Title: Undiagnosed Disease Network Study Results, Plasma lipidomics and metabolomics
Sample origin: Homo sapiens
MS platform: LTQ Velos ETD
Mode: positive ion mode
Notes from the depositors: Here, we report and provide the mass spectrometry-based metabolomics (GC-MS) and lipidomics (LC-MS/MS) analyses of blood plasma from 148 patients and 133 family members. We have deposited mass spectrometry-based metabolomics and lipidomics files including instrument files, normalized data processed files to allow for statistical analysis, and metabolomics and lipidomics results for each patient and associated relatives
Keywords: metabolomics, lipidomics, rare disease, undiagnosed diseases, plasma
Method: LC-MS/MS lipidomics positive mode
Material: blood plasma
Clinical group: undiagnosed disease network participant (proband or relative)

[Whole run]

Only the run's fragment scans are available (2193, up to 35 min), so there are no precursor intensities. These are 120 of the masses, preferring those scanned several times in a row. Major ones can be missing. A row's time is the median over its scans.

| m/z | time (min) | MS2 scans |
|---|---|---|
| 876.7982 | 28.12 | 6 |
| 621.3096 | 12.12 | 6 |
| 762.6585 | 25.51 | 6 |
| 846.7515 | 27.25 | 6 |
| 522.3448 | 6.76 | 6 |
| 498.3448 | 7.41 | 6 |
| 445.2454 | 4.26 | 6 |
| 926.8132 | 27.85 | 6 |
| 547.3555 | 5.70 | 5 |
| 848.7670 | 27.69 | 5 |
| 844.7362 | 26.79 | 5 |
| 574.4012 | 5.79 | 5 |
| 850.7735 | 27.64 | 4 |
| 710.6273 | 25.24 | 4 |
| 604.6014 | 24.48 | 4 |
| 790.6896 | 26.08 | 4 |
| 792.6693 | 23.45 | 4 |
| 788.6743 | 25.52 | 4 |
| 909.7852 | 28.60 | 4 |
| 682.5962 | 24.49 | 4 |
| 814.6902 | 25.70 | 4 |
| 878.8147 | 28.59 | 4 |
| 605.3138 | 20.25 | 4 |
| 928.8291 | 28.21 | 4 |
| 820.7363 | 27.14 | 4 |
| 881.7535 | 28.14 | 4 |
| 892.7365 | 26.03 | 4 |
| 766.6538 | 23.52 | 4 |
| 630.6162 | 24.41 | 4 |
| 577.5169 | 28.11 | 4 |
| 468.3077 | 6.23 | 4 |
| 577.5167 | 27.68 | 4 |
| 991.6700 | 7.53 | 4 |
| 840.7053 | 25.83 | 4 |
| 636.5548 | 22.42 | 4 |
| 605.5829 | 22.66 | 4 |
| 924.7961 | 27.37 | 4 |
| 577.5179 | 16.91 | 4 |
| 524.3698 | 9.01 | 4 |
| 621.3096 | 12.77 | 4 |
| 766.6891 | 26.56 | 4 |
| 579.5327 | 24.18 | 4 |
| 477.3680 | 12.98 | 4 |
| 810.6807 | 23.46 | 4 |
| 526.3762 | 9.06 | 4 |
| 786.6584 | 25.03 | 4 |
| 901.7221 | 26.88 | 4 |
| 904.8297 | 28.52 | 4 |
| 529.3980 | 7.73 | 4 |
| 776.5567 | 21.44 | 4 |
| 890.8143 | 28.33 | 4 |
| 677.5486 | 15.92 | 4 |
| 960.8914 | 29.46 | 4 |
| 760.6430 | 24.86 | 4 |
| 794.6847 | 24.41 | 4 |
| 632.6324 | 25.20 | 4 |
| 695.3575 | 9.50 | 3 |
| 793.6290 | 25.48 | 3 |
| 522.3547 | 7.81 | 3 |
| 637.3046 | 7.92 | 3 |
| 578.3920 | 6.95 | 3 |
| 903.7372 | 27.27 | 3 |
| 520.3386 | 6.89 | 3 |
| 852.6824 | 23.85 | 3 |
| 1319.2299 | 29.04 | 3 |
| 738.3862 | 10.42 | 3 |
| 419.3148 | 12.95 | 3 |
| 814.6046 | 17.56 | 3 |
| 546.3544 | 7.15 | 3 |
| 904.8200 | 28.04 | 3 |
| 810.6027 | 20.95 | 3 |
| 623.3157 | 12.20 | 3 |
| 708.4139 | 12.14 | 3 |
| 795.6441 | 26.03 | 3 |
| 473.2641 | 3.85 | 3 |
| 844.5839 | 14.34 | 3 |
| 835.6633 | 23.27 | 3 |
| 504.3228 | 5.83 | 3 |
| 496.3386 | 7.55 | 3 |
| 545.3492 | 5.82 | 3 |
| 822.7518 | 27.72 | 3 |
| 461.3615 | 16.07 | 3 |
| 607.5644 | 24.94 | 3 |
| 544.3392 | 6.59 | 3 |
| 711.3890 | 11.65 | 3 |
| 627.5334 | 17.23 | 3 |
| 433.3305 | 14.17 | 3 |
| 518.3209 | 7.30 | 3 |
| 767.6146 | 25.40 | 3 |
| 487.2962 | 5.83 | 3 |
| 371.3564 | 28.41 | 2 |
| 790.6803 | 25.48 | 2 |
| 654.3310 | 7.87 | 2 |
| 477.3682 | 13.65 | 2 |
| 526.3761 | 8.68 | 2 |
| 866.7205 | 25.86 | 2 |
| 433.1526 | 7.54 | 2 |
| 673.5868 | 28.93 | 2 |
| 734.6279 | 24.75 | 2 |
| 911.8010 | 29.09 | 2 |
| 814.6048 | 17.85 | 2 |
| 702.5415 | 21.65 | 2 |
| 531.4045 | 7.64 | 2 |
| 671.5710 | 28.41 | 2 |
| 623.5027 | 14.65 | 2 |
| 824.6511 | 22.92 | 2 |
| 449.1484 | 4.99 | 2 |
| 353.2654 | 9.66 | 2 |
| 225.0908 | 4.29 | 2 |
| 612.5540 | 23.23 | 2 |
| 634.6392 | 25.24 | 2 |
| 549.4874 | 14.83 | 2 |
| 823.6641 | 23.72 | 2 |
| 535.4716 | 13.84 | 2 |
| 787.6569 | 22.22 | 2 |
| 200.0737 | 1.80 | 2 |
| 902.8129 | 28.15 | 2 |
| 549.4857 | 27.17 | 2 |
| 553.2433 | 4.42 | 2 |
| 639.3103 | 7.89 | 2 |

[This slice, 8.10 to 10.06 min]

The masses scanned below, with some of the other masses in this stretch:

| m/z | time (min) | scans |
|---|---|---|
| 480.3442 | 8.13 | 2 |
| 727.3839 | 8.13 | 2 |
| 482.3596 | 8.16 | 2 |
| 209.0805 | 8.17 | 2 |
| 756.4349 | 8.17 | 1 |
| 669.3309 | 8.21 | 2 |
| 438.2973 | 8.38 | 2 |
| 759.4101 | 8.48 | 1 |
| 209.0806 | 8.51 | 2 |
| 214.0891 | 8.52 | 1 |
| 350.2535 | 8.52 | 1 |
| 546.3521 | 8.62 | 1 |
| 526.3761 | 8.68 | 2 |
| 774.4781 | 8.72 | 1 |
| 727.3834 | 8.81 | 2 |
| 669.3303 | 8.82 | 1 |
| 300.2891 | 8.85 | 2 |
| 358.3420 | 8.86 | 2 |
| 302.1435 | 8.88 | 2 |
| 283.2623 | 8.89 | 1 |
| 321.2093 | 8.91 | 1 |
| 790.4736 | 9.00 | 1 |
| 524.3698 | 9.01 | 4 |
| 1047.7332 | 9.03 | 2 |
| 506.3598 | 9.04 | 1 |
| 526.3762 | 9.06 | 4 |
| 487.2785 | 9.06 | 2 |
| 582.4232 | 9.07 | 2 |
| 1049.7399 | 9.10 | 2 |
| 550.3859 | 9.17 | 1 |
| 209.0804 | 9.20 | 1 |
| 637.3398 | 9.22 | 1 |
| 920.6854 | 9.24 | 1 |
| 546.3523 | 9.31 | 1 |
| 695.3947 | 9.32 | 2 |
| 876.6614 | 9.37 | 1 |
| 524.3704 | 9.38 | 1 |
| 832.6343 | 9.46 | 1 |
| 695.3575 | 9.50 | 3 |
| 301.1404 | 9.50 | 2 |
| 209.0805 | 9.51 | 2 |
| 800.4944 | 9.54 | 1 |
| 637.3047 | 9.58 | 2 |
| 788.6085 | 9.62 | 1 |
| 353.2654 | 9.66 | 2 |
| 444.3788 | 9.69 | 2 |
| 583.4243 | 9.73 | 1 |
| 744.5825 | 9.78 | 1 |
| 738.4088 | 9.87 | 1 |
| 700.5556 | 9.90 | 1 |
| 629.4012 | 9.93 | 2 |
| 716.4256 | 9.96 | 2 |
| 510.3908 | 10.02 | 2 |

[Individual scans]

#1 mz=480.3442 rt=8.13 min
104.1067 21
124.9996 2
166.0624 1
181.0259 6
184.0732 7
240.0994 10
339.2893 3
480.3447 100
C24H51NO6P+; most likely C24H50NO6P as [M+H]+. No structure assigned. Class: Glycerophospholipids.
Assigned peaks:
480.3447 C24H51NO6P+ (precursor)
339.2893 C21H39O3+
240.0994 C8H19NO5P+
184.0732 C5H15NO4P+
181.0259 C5H10O5P+
166.0624 C5H13NO3P+
124.9996 C2H6O4P+
104.1067 C5H14NO+

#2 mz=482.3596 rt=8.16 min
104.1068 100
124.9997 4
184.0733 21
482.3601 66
Probably LPC O-16:0, C24H52NO6P, as [M+H]+.
Assigned peaks:
482.3601 C24H53NO6P+ (precursor)
184.0733 C5H15NO4P+
124.9997 C2H6O4P+
104.1068 C5H14NO+

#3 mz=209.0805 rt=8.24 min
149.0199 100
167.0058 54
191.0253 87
Ion formula probably C11H13O4+. Much of the strong signal is not assigned to this ion.

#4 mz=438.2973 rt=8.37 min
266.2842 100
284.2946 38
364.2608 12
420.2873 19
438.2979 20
[M+H]+ of LPE O-16:1, C21H44NO6P; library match, given at the level the spectrum supports. Belongs to ether lysophosphatidylethanolamine.
Assigned peaks:
438.2979 C21H45NO6P+ (precursor)
420.2873 C21H43NO5P+ (H2O lost)
364.2608 C18H39NO4P+ (C3H6O2 lost)
284.2946 C18H38NO+
266.2842 C18H36N+

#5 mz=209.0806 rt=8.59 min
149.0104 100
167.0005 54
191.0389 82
Ion formula probably C11H13O4+. A better scan would help confirm this. Much of the strong signal is not assigned to this ion.

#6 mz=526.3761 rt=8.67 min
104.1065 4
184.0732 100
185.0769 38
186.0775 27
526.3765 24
The ion is C26H55NO7P+. Class: Glycerophospholipids. What was isolated is the M+2 isotope of that ion.

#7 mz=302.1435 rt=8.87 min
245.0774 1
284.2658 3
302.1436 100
Ion formula probably C16H22NaO4+. What was isolated is the M+1 isotope of that ion.

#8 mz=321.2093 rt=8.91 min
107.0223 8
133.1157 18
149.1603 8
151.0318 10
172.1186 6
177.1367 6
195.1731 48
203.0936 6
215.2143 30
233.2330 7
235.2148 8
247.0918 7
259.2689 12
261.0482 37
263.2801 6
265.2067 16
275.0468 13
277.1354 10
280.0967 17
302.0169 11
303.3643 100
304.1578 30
No annotation.

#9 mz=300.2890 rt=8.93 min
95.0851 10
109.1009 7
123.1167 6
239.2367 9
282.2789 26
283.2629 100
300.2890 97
Likely Palmitoylethanolamide, CCCCCCCCCCCCCCCC(=O)NCCO or a close isomer (C18H37NO2, [M+H]+). Class: Organonitrogen compounds.
Assigned peaks:
300.2890 C18H38NO2+ (precursor)
283.2629 C18H35O2+ (NH3 lost)
282.2789 C18H36NO+ (H2O lost)
239.2367 C16H31O+ (C2H7NO lost)
123.1167 C9H15+
109.1009 C8H13+
95.0851 C7H11+

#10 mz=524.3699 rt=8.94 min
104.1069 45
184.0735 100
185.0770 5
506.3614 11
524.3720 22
Level 3: LPC 18:0 | C26H54NO7P | [M+H]+.
Assigned peaks:
524.3720 C26H55NO7P+ (precursor)
506.3614 C26H53NO6P+ (H2O lost)
184.0735 C5H15NO4P+
104.1069 C5H14NO+

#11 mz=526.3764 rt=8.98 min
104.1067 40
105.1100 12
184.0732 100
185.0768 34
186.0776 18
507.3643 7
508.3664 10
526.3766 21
The ion is C26H55NO7P+. Class: Glycerophospholipids. What was isolated is the M+2 isotope of that ion.

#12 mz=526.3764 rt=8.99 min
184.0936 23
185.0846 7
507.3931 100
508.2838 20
Ion formula probably C26H55NO7P+. What was isolated is the M+2 isotope of that ion.

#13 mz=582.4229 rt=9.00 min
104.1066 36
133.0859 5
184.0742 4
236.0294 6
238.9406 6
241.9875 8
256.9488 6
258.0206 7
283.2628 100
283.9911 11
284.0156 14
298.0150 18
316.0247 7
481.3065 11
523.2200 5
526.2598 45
Fragments with one fitting formula: 133.0859 C6H13O3+, 104.1066 C5H14NO+. Commonly read as 104.1066 (choline), though other structures fit.

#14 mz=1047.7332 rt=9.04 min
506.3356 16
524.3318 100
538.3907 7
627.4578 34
Appears at about the same time as scan 10, and the two masses fit one molecule, C26H54NO7P, as [M+H]+ there and [2M+H]+ here. That would make the ion C52H109N2O14P2+.

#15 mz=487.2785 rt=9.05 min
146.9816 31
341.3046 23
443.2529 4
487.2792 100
C23H45NaO7P+; most likely C23H45O7P as [M+Na]+. No structure assigned. Class: Glycerophospholipids.
Ranked candidates for C23H45O7P [M+Na]+:
CCCCCCCCCCCCCCCCCC(=O)OCC(O)COP1(=O)OCCO1 (in silico) 0.19
other 0.81
Assigned peaks:
487.2792 C23H45NaO7P+ (precursor)
443.2529 C21H41NaO6P+ (C2H4O lost)
341.3046 C21H41O3+
146.9816 C2H5NaO4P+

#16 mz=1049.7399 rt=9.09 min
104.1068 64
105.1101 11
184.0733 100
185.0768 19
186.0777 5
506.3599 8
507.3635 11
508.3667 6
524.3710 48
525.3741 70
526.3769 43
Ion formula probably C52H109N2O14P2+. What was isolated is the M+2 isotope of that ion.

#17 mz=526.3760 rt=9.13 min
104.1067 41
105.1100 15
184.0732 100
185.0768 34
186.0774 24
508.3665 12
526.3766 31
Ion formula probably C26H55NO7P+. What was isolated is the M+2 isotope of that ion.

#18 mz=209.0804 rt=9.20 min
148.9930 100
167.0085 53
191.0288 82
Ion formula probably C11H13O4+. A better scan would help confirm this. Much of the strong signal is not assigned to this ion.

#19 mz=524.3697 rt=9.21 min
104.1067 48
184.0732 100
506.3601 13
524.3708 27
Lipid: LPC 18:0 (C26H54NO7P, [M+H]+). The spectrum gives chain length, not branching or attachment site.
Assigned peaks:
524.3708 C26H55NO7P+ (precursor)
506.3601 C26H53NO6P+ (H2O lost)
184.0732 C5H15NO4P+
104.1067 C5H14NO+

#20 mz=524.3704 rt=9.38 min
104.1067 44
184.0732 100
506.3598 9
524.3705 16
Lipid: LPC 18:0 (C26H54NO7P, [M+H]+). Branching and the place of the chain on the backbone are not determined.
Assigned peaks:
524.3705 C26H55NO7P+ (precursor)
506.3598 C26H53NO6P+ (H2O lost)
184.0732 C5H15NO4P+
104.1067 C5H14NO+

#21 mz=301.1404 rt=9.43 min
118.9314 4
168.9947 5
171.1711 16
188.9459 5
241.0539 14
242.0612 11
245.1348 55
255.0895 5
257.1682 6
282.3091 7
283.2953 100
The ion is C16H22NaO4+. This ion alone may not settle the call.

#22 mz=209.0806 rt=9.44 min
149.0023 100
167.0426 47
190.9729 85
Ion formula probably C11H13O4+. A better scan would help confirm this. Much of the strong signal is not assigned to this ion.

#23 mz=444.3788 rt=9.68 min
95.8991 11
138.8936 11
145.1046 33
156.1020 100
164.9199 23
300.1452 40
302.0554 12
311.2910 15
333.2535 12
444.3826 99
Likely siloxane background ion. A better scan would help confirm this.

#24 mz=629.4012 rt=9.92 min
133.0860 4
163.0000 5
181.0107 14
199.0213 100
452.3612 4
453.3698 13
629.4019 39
C35H58NaO8+; most likely C35H58O8 as [M+Na]+. No structure assigned.
Ranked candidates for C35H58O8 [M+Na]+:
Cc1c(C)c2c(c(C)c1OC1OC(C(=O)O)C(O)C(O)C1O)CCC(C)(CCCC(C)CCCC(C)CCCC(C)C)O2 (in silico) 0.14
other 0.86
Assigned peaks:
629.4019 C35H58NaO8+ (precursor)
453.3698 C29H50NaO2+
199.0213 C6H8NaO6+
181.0107 C6H6NaO5+
163.0000 C6H4NaO4+

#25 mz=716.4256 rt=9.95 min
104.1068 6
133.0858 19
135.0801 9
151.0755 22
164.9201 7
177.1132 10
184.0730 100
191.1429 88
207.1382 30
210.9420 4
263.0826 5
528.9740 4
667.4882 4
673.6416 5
Level 3: PC 32:9 | C40H62NO8P | [M+H]+. Only the total of carbons and double bonds is known.
Assigned peaks:
263.0826 C14H16O3P+
207.1382 C13H19O2+
191.1429 C13H19O+
184.0730 C5H15NO4P+
151.0755 C9H11O2+
135.0801 C9H11O+
104.1068 C5H14NO+

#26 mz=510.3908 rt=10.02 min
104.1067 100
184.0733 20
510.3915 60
Probably LPC O-18:0, C26H56NO6P, as [M+H]+.
Assigned peaks:
510.3915 C26H57NO6P+ (precursor)
184.0733 C5H15NO4P+
104.1067 C5H14NO+

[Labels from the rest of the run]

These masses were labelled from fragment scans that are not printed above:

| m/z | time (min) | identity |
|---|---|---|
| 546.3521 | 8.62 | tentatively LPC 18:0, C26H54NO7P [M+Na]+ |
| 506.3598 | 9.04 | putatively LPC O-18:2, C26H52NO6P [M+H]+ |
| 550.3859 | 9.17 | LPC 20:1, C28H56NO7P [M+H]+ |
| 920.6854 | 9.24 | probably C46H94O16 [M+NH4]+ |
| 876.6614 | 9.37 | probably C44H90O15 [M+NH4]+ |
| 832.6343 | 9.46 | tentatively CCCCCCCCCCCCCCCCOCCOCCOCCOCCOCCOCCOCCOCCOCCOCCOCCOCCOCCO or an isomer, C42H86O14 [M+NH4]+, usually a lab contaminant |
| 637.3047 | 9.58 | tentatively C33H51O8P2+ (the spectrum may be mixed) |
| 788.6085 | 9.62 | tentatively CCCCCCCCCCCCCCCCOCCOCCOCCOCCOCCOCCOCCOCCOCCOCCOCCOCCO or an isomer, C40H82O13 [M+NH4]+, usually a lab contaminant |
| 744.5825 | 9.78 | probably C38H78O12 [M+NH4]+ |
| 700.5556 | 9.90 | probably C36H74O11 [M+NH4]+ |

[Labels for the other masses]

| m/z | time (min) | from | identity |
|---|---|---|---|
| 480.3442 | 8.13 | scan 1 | probably C24H50NO6P [M+H]+ |
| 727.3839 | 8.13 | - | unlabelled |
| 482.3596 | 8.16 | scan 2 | likely LPC O-16:0, C24H52NO6P [M+H]+ |
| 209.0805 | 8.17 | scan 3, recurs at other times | tentatively C11H13O4+ (the spectrum may be mixed) (perhaps background, or a peak's tail) |
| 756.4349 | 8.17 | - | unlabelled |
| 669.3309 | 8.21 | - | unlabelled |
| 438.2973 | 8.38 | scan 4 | putatively LPE O-16:1, C21H44NO6P [M+H]+ |
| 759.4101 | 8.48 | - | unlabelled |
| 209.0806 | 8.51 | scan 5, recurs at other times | tentatively C11H13O4+ (the spectrum may be mixed) (perhaps background, or a peak's tail) |
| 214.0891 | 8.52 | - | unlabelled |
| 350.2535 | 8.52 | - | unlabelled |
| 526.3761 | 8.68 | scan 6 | perhaps an isotope peak of C26H55NO7P+ |
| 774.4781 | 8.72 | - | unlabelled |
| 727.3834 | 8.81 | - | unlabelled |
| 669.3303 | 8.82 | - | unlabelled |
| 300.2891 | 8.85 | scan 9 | likely Palmitoylethanolamide or an isomer, C18H37NO2 [M+H]+ |
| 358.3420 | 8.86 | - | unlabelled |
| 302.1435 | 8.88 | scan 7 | perhaps an isotope peak of C16H22NaO4+ |
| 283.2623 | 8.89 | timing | probably [M+H-NH3]+ of the molecule that gives 300.2891 (likely Palmitoylethanolamide or an isomer) |
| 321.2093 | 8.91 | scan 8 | unlabelled |
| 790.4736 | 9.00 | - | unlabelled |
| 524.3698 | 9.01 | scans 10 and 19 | LPC 18:0, C26H54NO7P [M+H]+ |
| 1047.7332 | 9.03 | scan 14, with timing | probably [2M+H]+ of the molecule that gives 524.3698 (LPC 18:0) |
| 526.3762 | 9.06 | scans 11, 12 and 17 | perhaps an isotope peak of C26H55NO7P+ |
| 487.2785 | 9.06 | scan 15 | probably C23H45O7P [M+Na]+ |
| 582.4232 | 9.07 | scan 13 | unlabelled |
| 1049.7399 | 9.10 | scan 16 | perhaps an isotope peak of C52H109N2O14P2+ |
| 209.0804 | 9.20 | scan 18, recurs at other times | tentatively C11H13O4+ (the spectrum may be mixed) (perhaps background, or a peak's tail) |
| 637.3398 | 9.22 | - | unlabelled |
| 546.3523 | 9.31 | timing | probably [M+Na]+ of the molecule that gives 524.3704 (LPC 18:0) |
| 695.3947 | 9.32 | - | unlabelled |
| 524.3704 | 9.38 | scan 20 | LPC 18:0, C26H54NO7P [M+H]+ |
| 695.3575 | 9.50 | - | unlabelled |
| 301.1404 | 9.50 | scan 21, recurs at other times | probably C16H22NaO4+ (perhaps background, or a peak's tail) |
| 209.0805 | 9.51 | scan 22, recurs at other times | tentatively C11H13O4+ (the spectrum may be mixed) (perhaps background, or a peak's tail) |
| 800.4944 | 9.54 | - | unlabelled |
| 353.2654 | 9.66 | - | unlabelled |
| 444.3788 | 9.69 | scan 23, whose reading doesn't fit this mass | unlabelled |
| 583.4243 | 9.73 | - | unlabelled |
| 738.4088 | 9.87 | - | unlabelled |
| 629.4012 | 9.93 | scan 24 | probably C35H58O8 [M+Na]+ |
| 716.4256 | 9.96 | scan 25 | PC 32:9, C40H62NO8P [M+H]+ |
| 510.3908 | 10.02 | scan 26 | likely LPC O-18:0, C26H56NO6P [M+H]+ |

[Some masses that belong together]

- At 8.85 min, 2 masses probably come from one molecule, likely Palmitoylethanolamide or an isomer (C18H37NO2): 300.2891 [M+H]+ and 283.2623 [M+H-NH3]+.
- At 9.01 min, 2 masses probably come from one molecule, LPC 18:0 (C26H54NO7P): 524.3698 [M+H]+ and 1047.7332 [2M+H]+.
- At 9.38 min, 2 masses probably come from one molecule, LPC 18:0 (C26H54NO7P): 524.3704 [M+H]+ and 546.3523 [M+Na]+.